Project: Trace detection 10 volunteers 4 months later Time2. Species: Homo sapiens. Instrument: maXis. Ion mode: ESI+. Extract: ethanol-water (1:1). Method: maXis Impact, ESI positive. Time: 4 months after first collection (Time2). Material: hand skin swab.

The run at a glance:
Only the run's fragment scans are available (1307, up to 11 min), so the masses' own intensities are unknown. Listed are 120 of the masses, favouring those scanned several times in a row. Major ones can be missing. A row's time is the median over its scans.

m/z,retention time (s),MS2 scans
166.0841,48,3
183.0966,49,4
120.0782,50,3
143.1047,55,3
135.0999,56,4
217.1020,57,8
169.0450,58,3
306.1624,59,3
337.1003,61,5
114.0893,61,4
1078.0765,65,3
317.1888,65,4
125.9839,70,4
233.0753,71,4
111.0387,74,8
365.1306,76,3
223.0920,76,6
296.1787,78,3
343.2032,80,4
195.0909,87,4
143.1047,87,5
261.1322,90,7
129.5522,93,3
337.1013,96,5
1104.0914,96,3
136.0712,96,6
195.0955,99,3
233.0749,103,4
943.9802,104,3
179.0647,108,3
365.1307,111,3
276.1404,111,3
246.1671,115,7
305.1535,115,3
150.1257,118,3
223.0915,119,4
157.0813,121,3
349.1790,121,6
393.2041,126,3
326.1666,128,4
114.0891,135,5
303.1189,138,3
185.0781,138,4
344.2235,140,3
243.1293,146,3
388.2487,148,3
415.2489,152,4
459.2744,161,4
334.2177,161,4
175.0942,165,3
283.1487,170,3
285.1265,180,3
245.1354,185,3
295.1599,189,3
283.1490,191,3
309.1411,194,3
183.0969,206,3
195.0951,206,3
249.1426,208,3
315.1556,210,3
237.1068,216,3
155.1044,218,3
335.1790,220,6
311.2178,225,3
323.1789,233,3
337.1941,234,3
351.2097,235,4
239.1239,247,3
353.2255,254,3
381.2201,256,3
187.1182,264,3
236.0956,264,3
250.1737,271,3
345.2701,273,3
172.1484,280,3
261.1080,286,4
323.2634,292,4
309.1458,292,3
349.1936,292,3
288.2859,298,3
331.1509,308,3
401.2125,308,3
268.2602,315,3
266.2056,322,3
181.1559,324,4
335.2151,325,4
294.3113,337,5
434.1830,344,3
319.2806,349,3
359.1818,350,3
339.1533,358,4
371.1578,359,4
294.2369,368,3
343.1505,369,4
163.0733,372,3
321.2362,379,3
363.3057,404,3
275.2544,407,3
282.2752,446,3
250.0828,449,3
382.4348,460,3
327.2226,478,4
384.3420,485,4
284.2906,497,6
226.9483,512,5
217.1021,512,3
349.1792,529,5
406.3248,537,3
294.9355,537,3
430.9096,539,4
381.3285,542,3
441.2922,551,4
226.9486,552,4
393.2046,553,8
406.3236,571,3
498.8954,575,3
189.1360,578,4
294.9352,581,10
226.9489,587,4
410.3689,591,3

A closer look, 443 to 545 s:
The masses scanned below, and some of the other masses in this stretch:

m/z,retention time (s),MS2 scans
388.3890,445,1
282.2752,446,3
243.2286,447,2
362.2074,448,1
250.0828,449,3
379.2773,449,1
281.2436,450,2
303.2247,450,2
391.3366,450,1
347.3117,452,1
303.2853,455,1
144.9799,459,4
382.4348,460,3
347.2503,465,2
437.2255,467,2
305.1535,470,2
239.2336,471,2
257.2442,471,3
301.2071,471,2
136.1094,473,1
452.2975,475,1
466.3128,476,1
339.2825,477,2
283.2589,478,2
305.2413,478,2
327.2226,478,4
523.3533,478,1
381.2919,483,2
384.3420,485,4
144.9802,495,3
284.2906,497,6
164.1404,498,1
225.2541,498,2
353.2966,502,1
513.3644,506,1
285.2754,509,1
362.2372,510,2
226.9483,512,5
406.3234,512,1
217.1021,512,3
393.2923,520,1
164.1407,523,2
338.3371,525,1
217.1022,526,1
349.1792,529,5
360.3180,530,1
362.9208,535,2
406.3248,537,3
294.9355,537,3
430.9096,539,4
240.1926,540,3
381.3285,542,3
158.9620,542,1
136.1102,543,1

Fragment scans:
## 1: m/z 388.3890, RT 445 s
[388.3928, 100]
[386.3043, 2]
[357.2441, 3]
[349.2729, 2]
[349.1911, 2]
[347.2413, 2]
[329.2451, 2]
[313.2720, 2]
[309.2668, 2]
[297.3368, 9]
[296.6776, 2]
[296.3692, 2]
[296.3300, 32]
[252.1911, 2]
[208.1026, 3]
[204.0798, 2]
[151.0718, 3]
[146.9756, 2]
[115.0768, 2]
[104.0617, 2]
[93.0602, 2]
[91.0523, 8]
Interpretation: Tentatively N-Benzyldimethylstearyl ammonium, CCCCCCCCCCCCCCCCCC[N+](C)(C)Cc1ccccc1 or a related isomer (C27H50N, [M]+).
Peak formulas, by exact mass:
  388.3928 = C27H50N+ (precursor)
  296.3300 = C20H42N+ (loss of C7H8)
  91.0523 = C7H7+

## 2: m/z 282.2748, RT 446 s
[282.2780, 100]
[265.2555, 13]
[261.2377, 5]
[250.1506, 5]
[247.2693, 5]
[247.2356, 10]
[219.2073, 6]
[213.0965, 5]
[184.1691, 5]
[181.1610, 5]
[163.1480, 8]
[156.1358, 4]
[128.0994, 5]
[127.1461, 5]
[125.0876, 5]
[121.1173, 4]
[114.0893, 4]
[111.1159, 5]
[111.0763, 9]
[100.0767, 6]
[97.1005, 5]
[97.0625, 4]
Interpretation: Ion formula probably C18H36NO+. A better scan would help confirm this.

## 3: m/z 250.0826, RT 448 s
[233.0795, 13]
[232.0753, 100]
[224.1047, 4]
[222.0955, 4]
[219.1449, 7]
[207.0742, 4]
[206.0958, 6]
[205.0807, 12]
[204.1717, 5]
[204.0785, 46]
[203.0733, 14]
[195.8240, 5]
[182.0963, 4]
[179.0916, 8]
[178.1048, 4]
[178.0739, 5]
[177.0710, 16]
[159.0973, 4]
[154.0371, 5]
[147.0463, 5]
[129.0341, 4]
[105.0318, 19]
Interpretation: [M+H]+ of C16H11NO2; best candidate, uncertain: 2-Cyano-3,3-diphenylacrylic acid, N#CC(C(=O)O)=C(c1ccccc1)c1ccccc1.
Peak formulas, by exact mass:
  232.0753 = C16H10NO+ (loss of H2O)
  206.0958 = C15H12N+ (loss of CO2)
  204.0785 = C15H10N+ (loss of CH2O2)
  177.0710 = C14H9+ (loss of C2H3NO2)
  129.0341 = C9H5O+
  105.0318 = C7H5O+
Candidates for C16H11NO2 [M+H]+, with the chance of each:
  2-Cyano-3,3-diphenylacrylic acid, N#CC(C(=O)O)=C(c1ccccc1)c1ccccc1 (64%)
  other (36%)

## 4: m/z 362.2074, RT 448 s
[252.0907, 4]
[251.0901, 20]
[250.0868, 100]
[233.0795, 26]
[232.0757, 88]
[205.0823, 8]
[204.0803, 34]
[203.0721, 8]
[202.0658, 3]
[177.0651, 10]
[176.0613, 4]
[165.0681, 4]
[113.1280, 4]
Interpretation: Likely Octocrylene, CCCCC(CC)COC(=O)C(C#N)=C(c1ccccc1)c1ccccc1 (C24H27NO2, [M+H]+).
Peak formulas, by exact mass:
  250.0868 = C16H12NO2+ (piece *OC(=O)C(C#N)=C(c1ccccc1)c1ccccc1)
  232.0757 = C16H10NO+ (piece *C(=O)C(C#N)=C(c1ccccc1)c1ccccc1)
  204.0803 = C15H10N+ (piece *C(C#N)=C(c1ccccc1)c1ccccc1)
Candidates for C24H27NO2 [M+H]+, with the chance of each:
  Octocrylene, CCCCC(CC)COC(=O)C(C#N)=C(c1ccccc1)c1ccccc1 (78%)
  other (22%)

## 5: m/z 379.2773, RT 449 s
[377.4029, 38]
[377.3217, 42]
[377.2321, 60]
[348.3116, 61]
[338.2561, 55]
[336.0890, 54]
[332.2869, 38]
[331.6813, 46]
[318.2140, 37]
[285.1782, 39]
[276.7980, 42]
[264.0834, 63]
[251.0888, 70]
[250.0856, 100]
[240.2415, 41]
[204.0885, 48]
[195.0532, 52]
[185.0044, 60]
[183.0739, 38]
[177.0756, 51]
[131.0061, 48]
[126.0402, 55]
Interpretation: Ion formula probably C21H40NaO4+. This ion alone may not settle the call.

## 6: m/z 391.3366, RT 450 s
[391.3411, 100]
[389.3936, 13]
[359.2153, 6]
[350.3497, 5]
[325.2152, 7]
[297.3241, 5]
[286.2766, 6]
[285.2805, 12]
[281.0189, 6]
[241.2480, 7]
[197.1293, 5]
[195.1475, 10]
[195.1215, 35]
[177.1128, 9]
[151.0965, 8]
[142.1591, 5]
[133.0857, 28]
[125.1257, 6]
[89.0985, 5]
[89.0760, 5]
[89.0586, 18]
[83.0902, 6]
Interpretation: Ion formula probably C22H47O5+. A better scan would help confirm this.

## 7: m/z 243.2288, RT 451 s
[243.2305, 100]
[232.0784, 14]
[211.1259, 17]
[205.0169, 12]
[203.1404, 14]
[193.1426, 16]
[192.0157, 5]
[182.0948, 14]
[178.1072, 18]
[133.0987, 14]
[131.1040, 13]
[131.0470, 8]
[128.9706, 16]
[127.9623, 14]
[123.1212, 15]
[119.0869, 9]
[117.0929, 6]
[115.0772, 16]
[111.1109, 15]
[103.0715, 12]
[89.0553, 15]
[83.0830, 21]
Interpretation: Ion formula probably C15H31O2+. A better scan would help confirm this. Much of the strong signal is not assigned to this ion.

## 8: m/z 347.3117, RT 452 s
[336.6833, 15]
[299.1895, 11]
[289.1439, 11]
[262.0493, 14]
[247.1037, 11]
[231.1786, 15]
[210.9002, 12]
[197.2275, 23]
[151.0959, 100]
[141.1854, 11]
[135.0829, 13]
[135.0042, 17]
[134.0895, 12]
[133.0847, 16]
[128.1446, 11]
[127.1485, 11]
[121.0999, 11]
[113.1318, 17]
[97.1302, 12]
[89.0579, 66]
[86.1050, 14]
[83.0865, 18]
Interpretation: Tentatively 2-[2-(2-tetradecoxyethoxy)ethoxy]ethanol, CCCCCCCCCCCCCCOCCOCCOCCO or a related isomer (C20H42O4, [M+H]+). Likely class: Organooxygen compounds. A better scan would help confirm this.
Peak formulas, by exact mass:
  197.2275 = C14H29+
  151.0959 = C6H15O4+
  127.1485 = C9H19+
  121.0999 = C9H13+
  113.1318 = C8H17+
  83.0865 = C6H11+

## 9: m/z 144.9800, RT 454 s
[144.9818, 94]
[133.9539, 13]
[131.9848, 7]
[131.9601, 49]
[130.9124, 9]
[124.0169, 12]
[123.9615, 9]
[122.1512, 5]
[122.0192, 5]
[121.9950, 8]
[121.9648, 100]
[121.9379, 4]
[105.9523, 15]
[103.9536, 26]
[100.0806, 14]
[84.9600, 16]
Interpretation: Reads as inorganic or metal-containing ion.

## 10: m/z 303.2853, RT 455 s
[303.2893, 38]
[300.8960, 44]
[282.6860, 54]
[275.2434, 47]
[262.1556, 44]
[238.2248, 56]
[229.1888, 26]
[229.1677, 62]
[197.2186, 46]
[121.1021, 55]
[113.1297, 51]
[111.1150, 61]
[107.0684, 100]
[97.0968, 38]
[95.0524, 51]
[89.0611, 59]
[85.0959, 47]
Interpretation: Ion formula probably C18H39O3+. A better scan would help confirm this.

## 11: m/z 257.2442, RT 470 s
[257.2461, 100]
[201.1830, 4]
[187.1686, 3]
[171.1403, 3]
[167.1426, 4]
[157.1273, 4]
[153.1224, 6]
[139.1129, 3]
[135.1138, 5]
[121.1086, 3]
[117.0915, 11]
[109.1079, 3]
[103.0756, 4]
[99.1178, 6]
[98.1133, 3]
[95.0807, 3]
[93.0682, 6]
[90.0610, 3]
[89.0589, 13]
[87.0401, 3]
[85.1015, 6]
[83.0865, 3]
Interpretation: Composition C16H33O2+; not identified further. A better scan would help confirm this.

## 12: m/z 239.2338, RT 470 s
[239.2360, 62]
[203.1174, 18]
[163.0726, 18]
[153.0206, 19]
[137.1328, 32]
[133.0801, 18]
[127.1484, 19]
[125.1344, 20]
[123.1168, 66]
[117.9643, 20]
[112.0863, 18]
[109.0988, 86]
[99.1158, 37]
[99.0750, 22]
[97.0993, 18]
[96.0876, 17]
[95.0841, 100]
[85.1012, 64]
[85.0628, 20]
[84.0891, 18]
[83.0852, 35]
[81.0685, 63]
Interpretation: Likely formula C16H30O ([M+H]+, ion C16H31O+).
Peak formulas, by exact mass:
  239.2360 = C16H31O+ (precursor)
  137.1328 = C10H17+
  127.1484 = C9H19+
  123.1168 = C9H15+
  99.1158 = C7H15+
  97.0993 = C7H13+
  95.0841 = C7H11+
  85.1012 = C6H13+
  85.0628 = C5H9O+
  83.0852 = C6H11+
  81.0685 = C6H9+

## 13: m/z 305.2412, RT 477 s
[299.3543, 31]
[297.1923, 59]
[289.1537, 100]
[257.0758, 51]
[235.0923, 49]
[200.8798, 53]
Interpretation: Composition C18H34NaO2+; not identified further. This ion alone may not settle the call.

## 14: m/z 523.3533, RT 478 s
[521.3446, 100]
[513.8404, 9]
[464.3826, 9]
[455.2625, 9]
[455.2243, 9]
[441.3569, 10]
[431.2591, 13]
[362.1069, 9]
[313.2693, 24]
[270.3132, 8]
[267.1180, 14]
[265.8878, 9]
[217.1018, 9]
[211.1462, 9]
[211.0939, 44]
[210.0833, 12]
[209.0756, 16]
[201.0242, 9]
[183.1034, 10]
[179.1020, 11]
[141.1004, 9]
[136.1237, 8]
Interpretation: Ion formula probably C28H52NaO7+. This ion alone may not settle the call.

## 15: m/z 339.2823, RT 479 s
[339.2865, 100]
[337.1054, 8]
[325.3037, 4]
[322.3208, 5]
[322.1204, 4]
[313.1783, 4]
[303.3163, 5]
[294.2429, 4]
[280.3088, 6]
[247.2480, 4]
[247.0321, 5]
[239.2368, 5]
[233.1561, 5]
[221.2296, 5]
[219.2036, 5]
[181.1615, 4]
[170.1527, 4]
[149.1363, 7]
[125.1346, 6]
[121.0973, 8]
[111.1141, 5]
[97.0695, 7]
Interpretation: Ion formula probably C19H40NaO3+. This ion alone may not settle the call.

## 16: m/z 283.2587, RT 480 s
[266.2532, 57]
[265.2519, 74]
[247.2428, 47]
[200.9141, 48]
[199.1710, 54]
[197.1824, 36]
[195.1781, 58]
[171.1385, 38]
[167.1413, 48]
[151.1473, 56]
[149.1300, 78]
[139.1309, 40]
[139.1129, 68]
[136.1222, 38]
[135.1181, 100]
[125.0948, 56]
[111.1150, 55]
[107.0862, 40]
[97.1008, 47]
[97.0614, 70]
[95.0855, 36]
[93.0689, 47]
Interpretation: Ion formula probably C18H35O2+. A better scan would help confirm this.
Peak formulas, by exact mass:
  265.2519 = C18H33O+ (loss of H2O)
  247.2428 = C18H31+ (loss of 2 H2O)
  199.1710 = C12H23O2+ (loss of C6H12)
  171.1385 = C10H19O2+
  167.1413 = C11H19O+
  151.1473 = C11H19+
  139.1129 = C9H15O+
  135.1181 = C10H15+
  125.0948 = C8H13O+
  111.1150 = C8H15+
  107.0862 = C8H11+
  97.1008 = C7H13+
  95.0855 = C7H11+
  93.0689 = C7H9+

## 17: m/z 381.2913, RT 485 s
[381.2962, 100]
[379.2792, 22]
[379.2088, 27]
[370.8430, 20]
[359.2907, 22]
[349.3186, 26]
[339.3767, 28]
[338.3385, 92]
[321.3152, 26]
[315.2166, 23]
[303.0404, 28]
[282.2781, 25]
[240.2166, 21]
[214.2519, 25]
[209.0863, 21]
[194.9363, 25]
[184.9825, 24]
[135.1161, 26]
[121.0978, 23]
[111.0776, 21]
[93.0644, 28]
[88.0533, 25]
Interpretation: Ion formula probably C21H42NaO4+. This ion alone may not settle the call.

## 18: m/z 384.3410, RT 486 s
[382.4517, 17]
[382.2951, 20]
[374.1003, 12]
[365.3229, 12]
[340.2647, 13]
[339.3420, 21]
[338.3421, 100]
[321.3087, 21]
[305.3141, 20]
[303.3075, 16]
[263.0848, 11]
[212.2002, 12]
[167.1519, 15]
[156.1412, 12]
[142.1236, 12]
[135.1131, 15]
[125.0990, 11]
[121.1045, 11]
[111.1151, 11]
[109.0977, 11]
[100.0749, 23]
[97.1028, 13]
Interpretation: Ion formula probably C23H46NO3+. A better scan would help confirm this.

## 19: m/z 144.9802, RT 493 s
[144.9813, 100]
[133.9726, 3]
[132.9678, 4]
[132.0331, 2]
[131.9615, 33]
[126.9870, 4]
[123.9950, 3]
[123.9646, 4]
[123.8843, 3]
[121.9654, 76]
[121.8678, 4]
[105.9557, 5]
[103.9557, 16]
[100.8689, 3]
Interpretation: Reads as inorganic or metal-containing ion.

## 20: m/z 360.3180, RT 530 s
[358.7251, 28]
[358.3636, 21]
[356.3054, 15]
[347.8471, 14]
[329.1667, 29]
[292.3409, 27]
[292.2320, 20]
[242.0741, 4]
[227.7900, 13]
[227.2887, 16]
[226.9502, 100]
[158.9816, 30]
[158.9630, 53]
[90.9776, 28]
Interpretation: Ion formula probably C22H43NNaO+. This ion alone may not settle the call. Much of the strong signal is not assigned to this ion.

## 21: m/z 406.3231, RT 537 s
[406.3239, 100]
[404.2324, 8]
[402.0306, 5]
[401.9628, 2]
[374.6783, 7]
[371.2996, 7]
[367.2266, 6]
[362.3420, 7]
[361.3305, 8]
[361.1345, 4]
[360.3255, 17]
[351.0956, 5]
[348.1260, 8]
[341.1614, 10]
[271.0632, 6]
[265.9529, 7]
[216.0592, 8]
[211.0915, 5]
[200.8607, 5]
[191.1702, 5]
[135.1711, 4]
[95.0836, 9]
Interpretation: Ion formula probably C23H45NNaO3+. This ion alone may not settle the call.

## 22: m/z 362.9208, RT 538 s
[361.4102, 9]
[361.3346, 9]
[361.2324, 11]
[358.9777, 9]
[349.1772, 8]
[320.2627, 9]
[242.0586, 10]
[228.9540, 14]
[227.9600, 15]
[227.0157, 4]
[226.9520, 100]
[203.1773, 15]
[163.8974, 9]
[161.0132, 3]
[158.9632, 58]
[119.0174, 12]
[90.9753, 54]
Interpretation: Reads as inorganic or metal-containing ion.

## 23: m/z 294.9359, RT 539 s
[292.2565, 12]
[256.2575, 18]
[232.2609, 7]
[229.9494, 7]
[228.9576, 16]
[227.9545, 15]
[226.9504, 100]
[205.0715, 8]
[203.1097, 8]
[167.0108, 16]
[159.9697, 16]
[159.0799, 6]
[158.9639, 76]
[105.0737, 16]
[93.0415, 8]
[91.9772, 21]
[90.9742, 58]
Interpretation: Reads as salt cluster ion.

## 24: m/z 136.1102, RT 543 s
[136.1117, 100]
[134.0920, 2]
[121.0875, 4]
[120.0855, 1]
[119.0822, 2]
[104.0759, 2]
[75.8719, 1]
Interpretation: Composition C9H14N+; not identified further.

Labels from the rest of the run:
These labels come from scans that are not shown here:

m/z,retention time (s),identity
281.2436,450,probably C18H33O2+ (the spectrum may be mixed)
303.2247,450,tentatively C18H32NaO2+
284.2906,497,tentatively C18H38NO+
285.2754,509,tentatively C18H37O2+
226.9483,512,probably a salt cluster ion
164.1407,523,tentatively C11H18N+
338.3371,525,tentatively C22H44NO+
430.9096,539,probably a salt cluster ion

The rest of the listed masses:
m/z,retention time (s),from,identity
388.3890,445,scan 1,"tentatively N-Benzyldimethylstearyl ammonium or an isomer, C27H50N [M]+, usually a lab contaminant"
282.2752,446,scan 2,tentatively C18H36NO+
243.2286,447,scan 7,tentatively C15H31O2+ (the spectrum may be mixed)
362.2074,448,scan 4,"likely Octocrylene, C24H27NO2 [M+H]+, usually a lab contaminant"
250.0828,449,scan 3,"tentatively 2-Cyano-3,3-diphenylacrylic acid, C16H11NO2 [M+H]+"
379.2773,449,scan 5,tentatively C21H40NaO4+
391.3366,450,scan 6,tentatively C22H47O5+
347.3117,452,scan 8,"tentatively 2-[2-(2-tetradecoxyethoxy)ethoxy]ethanol or an isomer, C20H42O4 [M+H]+, usually a lab contaminant"
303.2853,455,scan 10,tentatively C18H39O3+
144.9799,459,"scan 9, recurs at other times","probably an inorganic or metal-containing ion (perhaps background, or a peak's tail)"
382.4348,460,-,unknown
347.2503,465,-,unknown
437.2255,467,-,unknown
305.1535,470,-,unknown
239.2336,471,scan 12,probably C16H30O [M+H]+
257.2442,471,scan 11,probably C16H33O2+
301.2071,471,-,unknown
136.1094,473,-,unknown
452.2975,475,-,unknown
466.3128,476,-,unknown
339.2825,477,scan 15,tentatively C19H40NaO3+
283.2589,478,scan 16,tentatively C18H35O2+
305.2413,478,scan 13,probably C18H34NaO2+
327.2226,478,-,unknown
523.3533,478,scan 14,tentatively C28H52NaO7+
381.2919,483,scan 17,tentatively C21H42NaO4+
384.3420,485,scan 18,tentatively C23H46NO3+
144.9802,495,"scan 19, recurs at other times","probably an inorganic or metal-containing ion (perhaps background, or a peak's tail)"
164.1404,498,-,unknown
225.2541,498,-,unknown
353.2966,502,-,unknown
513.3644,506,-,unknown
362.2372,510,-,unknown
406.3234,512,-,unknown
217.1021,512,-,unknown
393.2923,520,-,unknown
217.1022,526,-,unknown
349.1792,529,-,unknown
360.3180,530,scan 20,tentatively C22H43NNaO+ (the spectrum may be mixed)
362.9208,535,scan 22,probably an inorganic or metal-containing ion
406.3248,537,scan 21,tentatively C23H45NNaO3+
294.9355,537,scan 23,probably a salt cluster ion
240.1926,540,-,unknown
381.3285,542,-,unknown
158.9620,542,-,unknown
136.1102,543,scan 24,probably C9H14N+